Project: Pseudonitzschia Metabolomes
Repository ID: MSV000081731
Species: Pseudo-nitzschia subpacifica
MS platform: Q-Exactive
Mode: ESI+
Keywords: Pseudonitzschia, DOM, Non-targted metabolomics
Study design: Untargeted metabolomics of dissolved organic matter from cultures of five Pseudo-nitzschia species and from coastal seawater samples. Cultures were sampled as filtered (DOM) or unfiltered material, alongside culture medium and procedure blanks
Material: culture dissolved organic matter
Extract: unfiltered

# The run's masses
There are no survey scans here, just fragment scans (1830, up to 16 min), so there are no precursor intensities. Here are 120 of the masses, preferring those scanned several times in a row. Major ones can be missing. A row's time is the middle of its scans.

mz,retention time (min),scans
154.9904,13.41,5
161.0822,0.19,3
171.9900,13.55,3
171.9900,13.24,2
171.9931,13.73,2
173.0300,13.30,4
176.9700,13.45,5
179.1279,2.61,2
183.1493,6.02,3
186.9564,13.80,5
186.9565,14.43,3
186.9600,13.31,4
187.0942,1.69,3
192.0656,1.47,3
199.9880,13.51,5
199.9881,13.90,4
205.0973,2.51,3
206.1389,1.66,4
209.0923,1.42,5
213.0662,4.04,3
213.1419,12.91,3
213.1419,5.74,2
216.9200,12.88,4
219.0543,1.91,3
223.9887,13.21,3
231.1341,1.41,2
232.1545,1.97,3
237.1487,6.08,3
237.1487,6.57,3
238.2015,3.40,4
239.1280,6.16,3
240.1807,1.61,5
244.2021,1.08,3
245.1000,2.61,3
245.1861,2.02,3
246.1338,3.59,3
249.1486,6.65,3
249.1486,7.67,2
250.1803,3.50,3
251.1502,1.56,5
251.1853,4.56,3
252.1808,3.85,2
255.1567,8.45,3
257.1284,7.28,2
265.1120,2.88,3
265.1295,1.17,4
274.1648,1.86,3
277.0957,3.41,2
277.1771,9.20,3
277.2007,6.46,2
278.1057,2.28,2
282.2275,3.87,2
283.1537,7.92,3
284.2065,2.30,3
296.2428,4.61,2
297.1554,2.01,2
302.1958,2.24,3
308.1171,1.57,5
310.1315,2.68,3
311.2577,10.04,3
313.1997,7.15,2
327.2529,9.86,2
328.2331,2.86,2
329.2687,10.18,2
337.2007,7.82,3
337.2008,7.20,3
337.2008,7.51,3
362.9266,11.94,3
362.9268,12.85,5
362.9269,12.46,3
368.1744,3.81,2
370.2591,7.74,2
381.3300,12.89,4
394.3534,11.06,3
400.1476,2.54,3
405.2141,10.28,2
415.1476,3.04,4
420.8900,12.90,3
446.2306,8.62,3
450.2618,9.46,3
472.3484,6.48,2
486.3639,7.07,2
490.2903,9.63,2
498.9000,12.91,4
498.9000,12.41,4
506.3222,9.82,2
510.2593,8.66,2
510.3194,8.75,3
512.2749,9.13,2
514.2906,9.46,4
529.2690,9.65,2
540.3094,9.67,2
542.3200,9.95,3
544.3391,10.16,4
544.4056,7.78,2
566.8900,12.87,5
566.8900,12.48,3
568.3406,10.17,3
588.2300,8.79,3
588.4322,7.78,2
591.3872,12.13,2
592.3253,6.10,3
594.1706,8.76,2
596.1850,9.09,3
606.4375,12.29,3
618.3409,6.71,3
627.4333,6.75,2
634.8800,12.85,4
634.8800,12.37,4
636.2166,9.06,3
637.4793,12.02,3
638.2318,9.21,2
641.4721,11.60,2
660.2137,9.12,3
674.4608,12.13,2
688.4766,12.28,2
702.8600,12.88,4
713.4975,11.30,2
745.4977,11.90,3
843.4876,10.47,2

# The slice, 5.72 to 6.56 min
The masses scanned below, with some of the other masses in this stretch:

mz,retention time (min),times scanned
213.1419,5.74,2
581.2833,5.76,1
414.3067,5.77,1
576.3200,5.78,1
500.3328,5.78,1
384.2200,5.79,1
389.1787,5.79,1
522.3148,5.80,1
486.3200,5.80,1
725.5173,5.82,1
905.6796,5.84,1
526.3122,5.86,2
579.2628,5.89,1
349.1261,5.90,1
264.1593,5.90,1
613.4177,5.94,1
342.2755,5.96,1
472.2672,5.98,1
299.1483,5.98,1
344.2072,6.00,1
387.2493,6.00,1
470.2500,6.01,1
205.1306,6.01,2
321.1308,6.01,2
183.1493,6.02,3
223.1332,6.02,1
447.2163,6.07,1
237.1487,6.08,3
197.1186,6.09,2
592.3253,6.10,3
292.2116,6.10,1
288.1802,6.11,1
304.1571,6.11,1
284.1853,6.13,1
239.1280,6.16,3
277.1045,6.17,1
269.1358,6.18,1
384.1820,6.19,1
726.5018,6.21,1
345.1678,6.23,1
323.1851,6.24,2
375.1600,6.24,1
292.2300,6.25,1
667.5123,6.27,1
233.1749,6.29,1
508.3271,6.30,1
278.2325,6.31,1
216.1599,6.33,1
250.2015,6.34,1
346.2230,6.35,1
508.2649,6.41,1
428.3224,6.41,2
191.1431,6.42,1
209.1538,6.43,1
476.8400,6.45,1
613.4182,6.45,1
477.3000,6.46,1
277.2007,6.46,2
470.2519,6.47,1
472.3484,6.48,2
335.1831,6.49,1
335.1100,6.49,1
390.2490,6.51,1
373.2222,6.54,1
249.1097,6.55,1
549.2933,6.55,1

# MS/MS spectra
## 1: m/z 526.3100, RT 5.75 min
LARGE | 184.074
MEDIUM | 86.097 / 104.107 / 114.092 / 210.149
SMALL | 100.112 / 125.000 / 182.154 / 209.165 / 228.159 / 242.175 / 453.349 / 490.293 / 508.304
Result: Low-mass fragments fit 114.092 C6H12NO+, 104.107 C5H14NO+, 86.097 C5H12N+.

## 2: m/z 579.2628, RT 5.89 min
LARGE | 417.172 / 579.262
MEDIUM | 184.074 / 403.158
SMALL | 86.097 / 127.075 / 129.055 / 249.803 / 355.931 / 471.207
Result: Low-mass fragments fit 129.055 C6H9O3+, 127.075 C7H11O2+, 86.097 C5H12N+.

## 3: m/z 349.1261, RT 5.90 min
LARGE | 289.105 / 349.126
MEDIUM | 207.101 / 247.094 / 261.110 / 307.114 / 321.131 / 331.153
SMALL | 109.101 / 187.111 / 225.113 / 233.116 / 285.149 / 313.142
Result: C16H22NaO7+; most likely C16H22O7 as [M+Na]+. No structure assigned. Confidence 0.94.
Assigned peaks:
  109.101 = C8H13+
  187.111 = C13H15O+ (loss of C3H7NaO6)
  207.101 = C12H15O3+ (loss of C4H7NaO4)
  225.113 = C12H17O4+ (loss of C4H5NaO3)
  233.116 = C12H18NaO3+ (loss of C4H4O4)
  247.094 = C12H16NaO4+ (loss of C4H6O3)
  261.110 = C13H18NaO4+ (loss of C3H4O3)
  289.105 = C14H18NaO5+ (loss of C2H4O2)
  321.131 = C15H22NaO6+ (loss of CO)
  349.126 = precursor

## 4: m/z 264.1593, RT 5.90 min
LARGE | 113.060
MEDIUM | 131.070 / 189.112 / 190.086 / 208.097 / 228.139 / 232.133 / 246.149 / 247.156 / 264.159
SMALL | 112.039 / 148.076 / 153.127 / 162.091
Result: Ion formula C15H22NO3+; adduct and structure open. Confidence 1.00.
Assigned peaks:
  112.039 = C5H6NO2+ (loss of C10H16O)
  113.060 = C6H9O2+ (loss of C9H13NO)
  131.070 = C6H11O3+ (loss of C9H11N)
  153.127 = C10H17O+ (loss of C5H5NO2)
  190.086 = C11H12NO2+ (loss of C4H10O)
  208.097 = C11H14NO3+ (loss of C4H8)
  228.139 = C15H18NO+ (loss of 2 H2O)
  232.133 = C14H18NO2+ (loss of CH4O)
  246.149 = C15H20NO2+ (loss of H2O)
  264.159 = precursor

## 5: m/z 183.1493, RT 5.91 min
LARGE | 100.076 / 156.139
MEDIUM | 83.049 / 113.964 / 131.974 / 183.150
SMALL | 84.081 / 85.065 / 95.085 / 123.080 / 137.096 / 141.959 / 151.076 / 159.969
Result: Ion formula C10H19N2O+; adduct and structure open. Confidence 0.99.
Assigned peaks:
  83.049 = C5H7O+ (loss of C5H12N2)
  100.076 = C5H10NO+ (loss of C5H9N)
  156.139 = C9H18NO+ (loss of HCN)
  183.150 = precursor

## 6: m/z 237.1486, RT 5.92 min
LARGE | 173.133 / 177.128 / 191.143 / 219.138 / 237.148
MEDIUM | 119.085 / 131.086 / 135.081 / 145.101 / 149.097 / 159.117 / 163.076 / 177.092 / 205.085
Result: Level 3: related to the [M+H]+ ion of parthenolide, C=C1C(=O)OC2C1CCC(C)=CCCC1(C)OC21, with -C (-12.0000 Da). Ion C14H21O3+, neutral C14H20O3. The formula is firmer than the structure.
Assigned peaks:
  119.085 = C9H11+ (loss of C5H10O3)
  131.086 = C10H11+ (loss of C4H10O3)
  135.081 = C9H11O+ (loss of C5H10O2)
  145.101 = C11H13+ (loss of C3H8O3)
  149.097 = C10H13O+ (loss of C4H8O2)
  159.117 = C12H15+ (loss of C2H6O3)
  163.076 = C10H11O2+ (loss of C4H10O)
  173.133 = C13H17+ (loss of CH2O2 + H2O)
  177.092 = C11H13O2+ (loss of C3H8O)
  177.128 = C12H17O+ (loss of C2H4O2)
  191.143 = C13H19O+ (loss of CH2O2)
  219.138 = C14H19O2+ (loss of H2O)
  237.148 = precursor

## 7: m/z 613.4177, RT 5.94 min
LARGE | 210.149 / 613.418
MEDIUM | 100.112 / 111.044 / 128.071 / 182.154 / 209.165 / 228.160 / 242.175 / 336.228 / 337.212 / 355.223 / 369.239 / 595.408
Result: C31H57N4O8+; most likely C31H56N4O8 as [M+H]+. No structure assigned. Confidence 0.91. Class: Fatty Acyls.
Assigned peaks:
  100.112 = C6H14N+
  111.044 = C6H7O2+
  128.071 = C6H10NO2+
  182.154 = C11H20NO+
  209.165 = C12H21N2O+
  210.149 = C12H20NO2+
  228.160 = C12H22NO3+
  242.175 = C13H24NO3+
  336.228 = C18H30N3O3+
  337.212 = C18H29N2O4+
  355.223 = C18H31N2O5+
  369.239 = C19H33N2O5+
  595.408 = C31H55N4O7+ (loss of H2O)
  613.418 = precursor

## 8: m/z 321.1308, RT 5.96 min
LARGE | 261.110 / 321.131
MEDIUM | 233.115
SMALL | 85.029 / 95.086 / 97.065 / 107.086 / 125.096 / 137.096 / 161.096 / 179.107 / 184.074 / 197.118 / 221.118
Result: C15H22NaO6+; most likely C15H22O6 as [M+Na]+. No structure assigned. Confidence 0.94.
Assigned peaks:
  85.029 = C4H5O2+
  95.086 = C7H11+
  97.065 = C6H9O+
  125.096 = C8H13O+ (loss of C7H9NaO5)
  137.096 = C9H13O+ (loss of C6H9NaO5)
  179.107 = C11H15O2+ (loss of C4H7NaO4)
  233.115 = C12H18NaO3+ (loss of C3H4O3)
  261.110 = C13H18NaO4+ (loss of C2H4O2)
  321.131 = precursor

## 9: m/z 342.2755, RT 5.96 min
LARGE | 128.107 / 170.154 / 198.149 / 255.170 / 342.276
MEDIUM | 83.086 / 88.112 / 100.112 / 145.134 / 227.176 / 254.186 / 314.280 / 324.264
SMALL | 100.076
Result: C18H36N3O3+; most likely C18H35N3O3 as [M+H]+. No structure assigned. Confidence 0.90.
Assigned peaks:
  83.086 = C6H11+
  88.112 = C5H14N+
  100.112 = C6H14N+
  128.107 = C7H14NO+
  145.134 = C7H17N2O+ (loss of C11H19NO2)
  170.154 = C10H20NO+ (loss of C8H16N2O2)
  198.149 = C11H20NO2+ (loss of C7H16N2O)
  227.176 = C12H23N2O2+ (loss of C6H13NO)
  254.186 = C13H24N3O2+ (loss of C5H12O)
  255.170 = C13H23N2O3+ (loss of C5H13N)
  314.280 = C17H36N3O2+ (loss of CO)
  324.264 = C18H34N3O2+ (loss of H2O)
  342.276 = precursor

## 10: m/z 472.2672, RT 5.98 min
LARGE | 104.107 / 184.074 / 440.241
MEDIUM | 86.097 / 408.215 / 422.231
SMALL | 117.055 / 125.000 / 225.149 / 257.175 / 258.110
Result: Mass differences fit CH4O to 440.241. Low-mass fragments fit 104.107 C5H14NO+, 86.097 C5H12N+. Tentative formulas, best first: C20H43NO9P+ 0.47; C25H39NNaO6+ 0.18.

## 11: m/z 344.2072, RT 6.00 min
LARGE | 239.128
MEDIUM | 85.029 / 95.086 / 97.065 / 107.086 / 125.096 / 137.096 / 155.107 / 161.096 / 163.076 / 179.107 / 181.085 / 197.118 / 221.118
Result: C17H30NO6+; most likely C17H26O6 as [M+NH4]+. No structure assigned. Confidence 0.78.
Assigned peaks:
  85.029 = C4H5O2+
  95.086 = C7H11+
  97.065 = C6H9O+
  107.086 = C8H11+
  125.096 = C8H13O+
  137.096 = C9H13O+
  155.107 = C9H15O2+ (loss of C8H15NO4)
  161.096 = C11H13O+
  163.076 = C10H11O2+
  179.107 = C11H15O2+ (loss of C6H15NO4)
  181.085 = C10H13O3+ (loss of C7H17NO3)
  197.118 = C11H17O3+ (loss of C6H13NO3)
  239.128 = C13H19O4+ (loss of C4H11NO2)

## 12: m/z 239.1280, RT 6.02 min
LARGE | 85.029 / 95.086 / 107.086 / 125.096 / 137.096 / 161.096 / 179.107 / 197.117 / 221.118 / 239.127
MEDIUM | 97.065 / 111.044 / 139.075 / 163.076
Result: Ion formula C13H19O4+; adduct and structure open. Confidence 1.00.
Assigned peaks:
  85.029 = C4H5O2+ (loss of C9H14O2)
  95.086 = C7H11+ (loss of C6H8O4)
  97.065 = C6H9O+ (loss of C7H10O3)
  107.086 = C8H11+ (loss of C5H8O4)
  111.044 = C6H7O2+ (loss of C7H12O2)
  125.096 = C8H13O+ (loss of C5H6O3)
  137.096 = C9H13O+ (loss of C4H6O3)
  139.075 = C8H11O2+ (loss of C5H8O2)
  161.096 = C11H13O+ (loss of C2H6O3)
  163.076 = C10H11O2+ (loss of C3H8O2)
  179.107 = C11H15O2+ (loss of C2H4O2)
  197.117 = C11H17O3+ (loss of C2H2O)
  221.118 = C13H17O3+ (loss of H2O)
  239.127 = precursor

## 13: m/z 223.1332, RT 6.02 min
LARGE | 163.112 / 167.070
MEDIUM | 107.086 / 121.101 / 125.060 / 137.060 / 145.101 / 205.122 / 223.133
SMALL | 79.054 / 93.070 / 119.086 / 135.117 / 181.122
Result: C13H19O3+; most likely C13H18O3 as [M+H]+. No structure assigned. Confidence 0.73.
Assigned peaks:
  93.070 = C7H9+ (loss of C6H10O3)
  107.086 = C8H11+ (loss of C5H8O3)
  121.101 = C9H13+ (loss of C4H6O3)
  125.060 = C7H9O2+ (loss of C6H10O)
  135.117 = C10H15+ (loss of C3H4O3)
  137.060 = C8H9O2+ (loss of C5H10O)
  145.101 = C11H13+ (loss of C2H6O3)
  163.112 = C11H15O+ (loss of C2H4O2)
  167.070 = C9H11O3+ (loss of C4H8)
  181.122 = C11H17O2+ (loss of C2H2O)
  205.122 = C13H17O2+ (loss of H2O)
  223.133 = precursor

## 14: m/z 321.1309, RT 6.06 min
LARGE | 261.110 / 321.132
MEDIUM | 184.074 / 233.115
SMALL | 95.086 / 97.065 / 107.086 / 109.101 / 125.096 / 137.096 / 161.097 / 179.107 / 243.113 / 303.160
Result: C15H22NaO6+; most likely C15H22O6 as [M+Na]+. No structure assigned. Confidence 0.91.
Assigned peaks:
  95.086 = C7H11+
  97.065 = C6H9O+
  107.086 = C8H11+
  109.101 = C8H13+
  125.096 = C8H13O+ (loss of C7H9NaO5)
  137.096 = C9H13O+ (loss of C6H9NaO5)
  161.097 = C11H13O+ (loss of C4H9NaO5)
  179.107 = C11H15O2+ (loss of C4H7NaO4)
  233.115 = C12H18NaO3+ (loss of C3H4O3)
  261.110 = C13H18NaO4+ (loss of C2H4O2)
  321.132 = precursor

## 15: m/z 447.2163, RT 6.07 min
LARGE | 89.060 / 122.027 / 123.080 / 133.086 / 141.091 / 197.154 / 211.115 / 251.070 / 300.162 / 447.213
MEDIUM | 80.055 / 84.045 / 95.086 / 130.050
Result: Tentative formulas, best first: C20H35N2O7S+ 0.57. If C20H35N2O7S+: fragment formulas: 300.162 C15H26NO3S+, 251.070 C8H15N2O5S+, 211.115 C12H19OS+, 197.154 C12H21O2+, 141.091 C8H13O2+, 133.086 C6H13O3+, 130.050 C5H8NO3+, 123.080 C8H11O+, 122.027 C3H8NO2S+, 95.086 C7H11+, 89.060 C4H9O2+, 84.045 C4H6NO+.

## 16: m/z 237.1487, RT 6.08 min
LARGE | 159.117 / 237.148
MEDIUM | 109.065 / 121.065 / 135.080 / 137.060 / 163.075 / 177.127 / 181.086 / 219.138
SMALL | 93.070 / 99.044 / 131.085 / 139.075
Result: Ion formula C14H21O3+; adduct and structure open. Confidence 1.00.
Assigned peaks:
  93.070 = C7H9+ (loss of C7H12O3)
  99.044 = C5H7O2+ (loss of C9H14O)
  109.065 = C7H9O+ (loss of C7H12O2)
  121.065 = C8H9O+ (loss of C6H12O2)
  131.085 = C10H11+ (loss of C4H10O3)
  135.080 = C9H11O+ (loss of C5H10O2)
  137.060 = C8H9O2+ (loss of C6H12O)
  139.075 = C8H11O2+ (loss of C6H10O)
  159.117 = C12H15+ (loss of C2H6O3)
  163.075 = C10H11O2+ (loss of C4H10O)
  177.127 = C12H17O+ (loss of C2H4O2)
  181.086 = C10H13O3+ (loss of C4H8)
  219.138 = C14H19O2+ (loss of H2O)
  237.148 = precursor

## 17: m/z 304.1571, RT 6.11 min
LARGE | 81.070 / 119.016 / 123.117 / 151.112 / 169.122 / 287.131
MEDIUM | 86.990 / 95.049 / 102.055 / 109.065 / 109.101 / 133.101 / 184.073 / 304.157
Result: Mass differences fit NH3 to 287.131. Tentative formulas, best first: C14H26NO4S+ 0.85. If C14H26NO4S+: fragments: 287.131 C14H23O4S+, 169.122 C10H17O2+, 151.112 C10H15O+, 133.101 C10H13+, 123.117 C9H15+, 119.016 C4H7O2S+, 109.101 C8H13+, 109.065 C7H9O+, 102.055 C4H8NO2+, 95.049 C6H7O+, 86.990 C3H3OS+, 81.070 C6H9+.

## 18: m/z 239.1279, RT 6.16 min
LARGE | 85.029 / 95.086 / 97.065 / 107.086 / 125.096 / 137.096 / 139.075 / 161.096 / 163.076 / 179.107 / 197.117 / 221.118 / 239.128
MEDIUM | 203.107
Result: Ion formula C13H19O4+; adduct and structure open. Confidence 1.00.
Assigned peaks:
  85.029 = C4H5O2+ (loss of C9H14O2)
  95.086 = C7H11+ (loss of C6H8O4)
  97.065 = C6H9O+ (loss of C7H10O3)
  107.086 = C8H11+ (loss of C5H8O4)
  125.096 = C8H13O+ (loss of C5H6O3)
  137.096 = C9H13O+ (loss of C4H6O3)
  139.075 = C8H11O2+ (loss of C5H8O2)
  161.096 = C11H13O+ (loss of C2H6O3)
  163.076 = C10H11O2+ (loss of C3H8O2)
  179.107 = C11H15O2+ (loss of C2H4O2)
  197.117 = C11H17O3+ (loss of C2H2O)
  203.107 = C13H15O2+ (loss of 2 H2O)
  221.118 = C13H17O3+ (loss of H2O)
  239.128 = precursor

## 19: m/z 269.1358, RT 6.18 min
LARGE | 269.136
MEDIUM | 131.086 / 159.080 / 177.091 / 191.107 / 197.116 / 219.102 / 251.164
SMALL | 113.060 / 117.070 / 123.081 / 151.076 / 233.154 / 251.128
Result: Ion formula probably C12H22NaO5+. Another ion of the same compound would help confirm this. Confidence 0.84.
Assigned peaks:
  113.060 = C6H9O2+ (loss of C6H13NaO3)
  117.070 = C9H9+
  123.081 = C8H11O+
  131.086 = C10H11+
  151.076 = C9H11O2+
  159.080 = C11H11O+
  177.091 = C11H13O2+
  191.107 = C12H15O2+
  197.116 = C9H18NaO3+ (loss of C3H4O2)
  269.136 = precursor

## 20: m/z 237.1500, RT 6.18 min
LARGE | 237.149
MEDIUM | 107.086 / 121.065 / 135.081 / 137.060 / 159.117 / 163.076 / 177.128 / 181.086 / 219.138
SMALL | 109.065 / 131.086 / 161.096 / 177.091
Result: C14H21O3+; most likely C14H20O3 as [M+H]+. No structure assigned. Confidence 0.90.
Assigned peaks:
  107.086 = C8H11+ (loss of C6H10O3)
  109.065 = C7H9O+ (loss of C7H12O2)
  121.065 = C8H9O+ (loss of C6H12O2)
  131.086 = C10H11+ (loss of C4H10O3)
  135.081 = C9H11O+ (loss of C5H10O2)
  137.060 = C8H9O2+ (loss of C6H12O)
  159.117 = C12H15+ (loss of C2H6O3)
  161.096 = C11H13O+ (loss of C3H8O2)
  163.076 = C10H11O2+ (loss of C4H10O)
  177.091 = C11H13O2+ (loss of C3H8O)
  177.128 = C12H17O+ (loss of C2H4O2)
  181.086 = C10H13O3+ (loss of C4H8)
  219.138 = C14H19O2+ (loss of H2O)
  237.149 = precursor

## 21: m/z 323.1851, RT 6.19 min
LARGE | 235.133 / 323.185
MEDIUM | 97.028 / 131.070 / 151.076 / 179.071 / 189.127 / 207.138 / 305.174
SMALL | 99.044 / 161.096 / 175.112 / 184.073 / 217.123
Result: Ion formula C18H27O5+; adduct and structure open. Confidence 1.00.
Assigned peaks:
  97.028 = C5H5O2+
  131.070 = C6H11O3+ (loss of C12H16O2)
  151.076 = C9H11O2+ (loss of C9H16O3)
  175.112 = C12H15O+ (loss of C6H12O4)
  179.071 = C10H11O3+ (loss of C8H16O2)
  189.127 = C13H17O+ (loss of C5H10O4)
  207.138 = C13H19O2+ (loss of C5H8O3)
  217.123 = C14H17O2+ (loss of C4H10O3)
  235.133 = C14H19O3+ (loss of C4H8O2)
  305.174 = C18H25O4+ (loss of H2O)
  323.185 = precursor

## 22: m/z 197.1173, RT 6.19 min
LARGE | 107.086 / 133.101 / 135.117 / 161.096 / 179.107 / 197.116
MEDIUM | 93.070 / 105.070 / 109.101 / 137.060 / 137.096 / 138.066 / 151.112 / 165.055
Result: [M+H]+, C11H16O3, CC1(C)CC(O)CC2(C)OC(=O)C=C12, Loliolide [level 2] Isomers are not excluded. Belongs to Organoheterocyclic compounds / Benzofurans.
Assigned peaks:
  93.070 = C7H9+ (loss of C4H8O3)
  105.070 = C8H9+ (loss of C3H8O3)
  107.086 = C8H11+ (loss of C3H6O3)
  109.101 = C8H13+ (loss of C3H4O3)
  133.101 = C10H13+ (loss of CH2O2 + H2O)
  135.117 = C10H15+ (loss of CH2O3)
  137.060 = C8H9O2+ (loss of C3H8O)
  137.096 = C9H13O+ (loss of C2H4O2)
  151.112 = C10H15O+ (loss of CH2O2)
  161.096 = C11H13O+ (loss of 2 H2O)
  179.107 = C11H15O2+ (loss of H2O)
  197.116 = precursor

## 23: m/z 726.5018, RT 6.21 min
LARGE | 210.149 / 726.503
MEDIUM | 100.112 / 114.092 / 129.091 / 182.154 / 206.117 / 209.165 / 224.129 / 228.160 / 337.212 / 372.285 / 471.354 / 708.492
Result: Mass differences fit H2O to 708.492. Low-mass fragments fit 129.091 C7H13O2+, 114.092 C6H12NO+, 100.112 C6H14N+.

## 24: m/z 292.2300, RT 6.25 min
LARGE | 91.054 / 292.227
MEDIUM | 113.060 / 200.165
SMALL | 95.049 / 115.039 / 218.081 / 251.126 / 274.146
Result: C18H30NO2+; most likely C18H29NO2 as [M+H]+. No structure assigned. Confidence 0.70.
Assigned peaks:
  91.054 = C7H7+
  113.060 = C6H9O2+ (loss of C12H21N)
  200.165 = C11H22NO2+ (loss of C7H8)
  292.227 = precursor

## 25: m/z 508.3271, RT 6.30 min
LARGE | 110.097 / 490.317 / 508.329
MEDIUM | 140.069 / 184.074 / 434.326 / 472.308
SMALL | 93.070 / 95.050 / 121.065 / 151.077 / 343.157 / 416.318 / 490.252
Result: Ion formula C28H46NO7+; adduct and structure open. Confidence 1.00.
Assigned peaks:
  93.070 = C7H9+
  110.097 = C7H12N+
  472.308 = C28H42NO5+ (loss of 2 H2O)
  490.317 = C28H44NO6+ (loss of H2O)
  508.329 = precursor

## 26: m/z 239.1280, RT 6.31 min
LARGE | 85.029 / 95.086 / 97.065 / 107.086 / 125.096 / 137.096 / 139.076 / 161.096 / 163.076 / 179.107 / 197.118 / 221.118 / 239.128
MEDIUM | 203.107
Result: C13H19O4+; most likely C13H18O4 as [M+H]+. No structure assigned. Confidence 0.96.
Assigned peaks:
  85.029 = C4H5O2+ (loss of C9H14O2)
  95.086 = C7H11+ (loss of C6H8O4)
  97.065 = C6H9O+ (loss of C7H10O3)
  107.086 = C8H11+ (loss of C5H8O4)
  125.096 = C8H13O+ (loss of C5H6O3)
  137.096 = C9H13O+ (loss of C4H6O3)
  139.076 = C8H11O2+ (loss of C5H8O2)
  161.096 = C11H13O+ (loss of C2H6O3)
  163.076 = C10H11O2+ (loss of C3H8O2)
  179.107 = C11H15O2+ (loss of C2H4O2)
  197.118 = C11H17O3+ (loss of C2H2O)
  203.107 = C13H15O2+ (loss of 2 H2O)
  221.118 = C13H17O3+ (loss of H2O)
  239.128 = precursor

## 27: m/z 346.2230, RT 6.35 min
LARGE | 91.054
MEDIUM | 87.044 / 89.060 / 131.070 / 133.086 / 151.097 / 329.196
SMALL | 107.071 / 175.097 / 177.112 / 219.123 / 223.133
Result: Ion formula C17H32NO6+; adduct and structure open. Confidence 0.95.
Assigned peaks:
  87.044 = C4H7O2+
  89.060 = C4H9O2+
  91.054 = C7H7+
  131.070 = C6H11O3+
  133.086 = C6H13O3+
  151.097 = C6H15O4+ (loss of C11H17NO2)
  175.097 = C8H15O4+ (loss of C9H17NO2)
  329.196 = C17H29O6+ (loss of NH3)

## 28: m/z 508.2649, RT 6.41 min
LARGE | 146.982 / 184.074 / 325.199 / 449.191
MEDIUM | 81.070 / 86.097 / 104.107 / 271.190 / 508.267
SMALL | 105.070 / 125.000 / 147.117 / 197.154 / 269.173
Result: Mass differences fit C3H9N to 449.191. Tentative formulas, best first: C21H44NNaO9P+ 0.90. If right, neutral C21H44NO9P, [M+Na]+. If C21H44NNaO9P+: assigned ions: 449.191 C18H35NaO9P+, 325.199 C16H30NaO5+, 271.190 C15H27O4+, 146.982 C2H5NaO4P+, 104.107 C5H14NO+, 86.097 C5H12N+, 81.070 C6H9+.

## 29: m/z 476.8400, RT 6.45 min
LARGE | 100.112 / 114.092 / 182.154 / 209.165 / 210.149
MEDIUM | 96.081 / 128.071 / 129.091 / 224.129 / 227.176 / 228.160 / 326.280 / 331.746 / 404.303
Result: Low-mass fragments fit 129.091 C7H13O2+, 128.071 C6H10NO2+, 114.092 C6H12NO+, 100.112 C6H14N+, 96.081 C6H10N+.

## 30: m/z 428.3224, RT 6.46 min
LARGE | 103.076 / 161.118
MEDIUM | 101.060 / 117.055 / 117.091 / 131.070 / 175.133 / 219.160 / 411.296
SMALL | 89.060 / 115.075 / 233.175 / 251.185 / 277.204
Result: C20H46NO8+; most likely C20H42O8 as [M+NH4]+. No structure assigned. Confidence 0.99. Class: Glycerolipids.
Assigned peaks:
  101.060 = C5H9O2+
  103.076 = C5H11O2+
  117.055 = C5H9O3+
  117.091 = C6H13O2+
  131.070 = C6H11O3+
  161.118 = C8H17O3+
  175.133 = C9H19O3+
  219.160 = C11H23O4+
  411.296 = C20H43O8+ (loss of NH3)

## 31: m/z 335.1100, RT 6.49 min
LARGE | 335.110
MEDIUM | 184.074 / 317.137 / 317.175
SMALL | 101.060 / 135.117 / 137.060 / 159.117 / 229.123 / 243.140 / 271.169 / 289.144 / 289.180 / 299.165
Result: Low-mass fragments fit 137.060 C8H9O2+, 135.117 C10H15+, 101.060 C5H9O2+.

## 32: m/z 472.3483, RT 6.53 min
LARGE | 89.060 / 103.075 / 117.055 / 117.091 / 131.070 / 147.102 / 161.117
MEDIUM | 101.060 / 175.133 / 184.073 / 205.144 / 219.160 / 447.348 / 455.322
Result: C22H50NO9+; most likely C22H46O9 as [M+NH4]+. No structure assigned. Confidence 0.93. Class: Organooxygen compounds.
Assigned peaks:
  89.060 = C4H9O2+
  101.060 = C5H9O2+
  103.075 = C5H11O2+
  117.055 = C5H9O3+
  117.091 = C6H13O2+
  131.070 = C6H11O3+
  147.102 = C7H15O3+
  161.117 = C8H17O3+
  175.133 = C9H19O3+
  205.144 = C10H21O4+
  219.160 = C11H23O4+
  455.322 = C22H47O9+ (loss of NH3)

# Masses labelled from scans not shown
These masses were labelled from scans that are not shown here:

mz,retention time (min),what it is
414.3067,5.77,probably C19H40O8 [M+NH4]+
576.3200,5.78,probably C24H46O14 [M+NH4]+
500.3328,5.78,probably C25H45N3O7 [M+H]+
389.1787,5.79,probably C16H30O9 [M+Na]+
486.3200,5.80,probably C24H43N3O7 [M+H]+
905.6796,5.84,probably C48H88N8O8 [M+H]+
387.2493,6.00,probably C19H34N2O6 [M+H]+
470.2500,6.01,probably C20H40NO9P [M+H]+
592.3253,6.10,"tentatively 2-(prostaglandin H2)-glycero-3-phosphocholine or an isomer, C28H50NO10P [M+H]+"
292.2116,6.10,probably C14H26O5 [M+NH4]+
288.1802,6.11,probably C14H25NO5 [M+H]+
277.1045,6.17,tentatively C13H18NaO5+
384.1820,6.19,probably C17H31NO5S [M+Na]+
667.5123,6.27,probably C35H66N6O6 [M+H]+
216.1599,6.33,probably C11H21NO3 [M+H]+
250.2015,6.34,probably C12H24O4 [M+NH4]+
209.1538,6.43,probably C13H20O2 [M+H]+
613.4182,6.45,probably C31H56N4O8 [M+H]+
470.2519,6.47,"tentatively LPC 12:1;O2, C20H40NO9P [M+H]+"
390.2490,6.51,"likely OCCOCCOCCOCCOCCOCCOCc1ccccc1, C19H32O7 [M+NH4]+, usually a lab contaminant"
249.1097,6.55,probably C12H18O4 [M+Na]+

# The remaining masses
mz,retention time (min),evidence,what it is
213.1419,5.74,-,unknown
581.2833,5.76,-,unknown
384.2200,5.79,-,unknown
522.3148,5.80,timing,probably [M+Na]+ of the molecule that gives 500.3328 (C25H45N3O7)
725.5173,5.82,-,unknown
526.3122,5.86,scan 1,unknown
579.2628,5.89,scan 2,unknown
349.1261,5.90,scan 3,probably C16H22O7 [M+Na]+
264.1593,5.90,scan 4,C15H22NO3+
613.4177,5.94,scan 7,probably C31H56N4O8 [M+H]+
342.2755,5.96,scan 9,probably C18H35N3O3 [M+H]+
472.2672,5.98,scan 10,unknown
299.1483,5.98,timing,probably [M+H]+ of the molecule that gives 321.1308 (C15H22O6)
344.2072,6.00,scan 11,probably C17H26O6 [M+NH4]+
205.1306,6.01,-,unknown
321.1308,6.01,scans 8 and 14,probably C15H22O6 [M+Na]+
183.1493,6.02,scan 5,C10H19N2O+
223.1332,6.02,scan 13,probably C13H18O3 [M+H]+
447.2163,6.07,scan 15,unknown
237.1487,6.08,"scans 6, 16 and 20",probably C14H20O3 [M+H]+
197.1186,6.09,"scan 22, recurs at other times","putatively Loliolide, C11H16O3 [M+H]+ (perhaps background, or a peak's tail)"
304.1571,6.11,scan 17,unknown
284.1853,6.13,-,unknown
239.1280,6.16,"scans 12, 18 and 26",probably C13H18O4 [M+H]+
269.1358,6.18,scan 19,tentatively C12H22NaO5+
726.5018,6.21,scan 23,unknown
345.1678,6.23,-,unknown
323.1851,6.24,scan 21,C18H27O5+
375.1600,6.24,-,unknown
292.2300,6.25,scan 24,probably C18H29NO2 [M+H]+
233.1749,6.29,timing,probably [M+H]+ of the molecule that gives 250.2015 (C12H24O4)
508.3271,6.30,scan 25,C28H46NO7+
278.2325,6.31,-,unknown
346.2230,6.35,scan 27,"C17H32NO6+, in a PEG-type series, so probably a contaminant"
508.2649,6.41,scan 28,unknown
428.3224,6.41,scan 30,probably C20H42O8 [M+NH4]+
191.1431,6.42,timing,probably [M+H-H2O]+ of the molecule that gives 209.1538 (C13H20O2)
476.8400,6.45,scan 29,unknown
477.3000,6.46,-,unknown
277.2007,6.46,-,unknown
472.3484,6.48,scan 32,probably C22H46O9 [M+NH4]+
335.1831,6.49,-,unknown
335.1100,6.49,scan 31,unknown
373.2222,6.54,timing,"probably [M+H]+ of the molecule that gives 390.2490 (likely OCCOCCOCCOCCOCCOCCOCc1ccccc1), usually a lab contaminant"
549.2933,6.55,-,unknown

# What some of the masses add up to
- At 5.78 min, 2 masses probably come from one molecule, C25H45N3O7: 500.3328 [M+H]+ and 522.3148 [M+Na]+.
- At 6.01 min, 2 masses probably come from one molecule, C15H22O6: 321.1308 [M+Na]+ and 299.1483 [M+H]+.
- At 6.34 min, 2 masses probably come from one molecule, C12H24O4: 250.2015 [M+NH4]+ and 233.1749 [M+H]+.
- At 6.43 min, 2 masses probably come from one molecule, C13H20O2: 209.1538 [M+H]+ and 191.1431 [M+H-H2O]+.
- At 6.51 min, 2 masses probably come from one molecule, likely OCCOCCOCCOCCOCCOCCOCc1ccccc1 (C19H32O7), usually a lab contaminant: 390.2490 [M+NH4]+ and 373.2222 [M+H]+.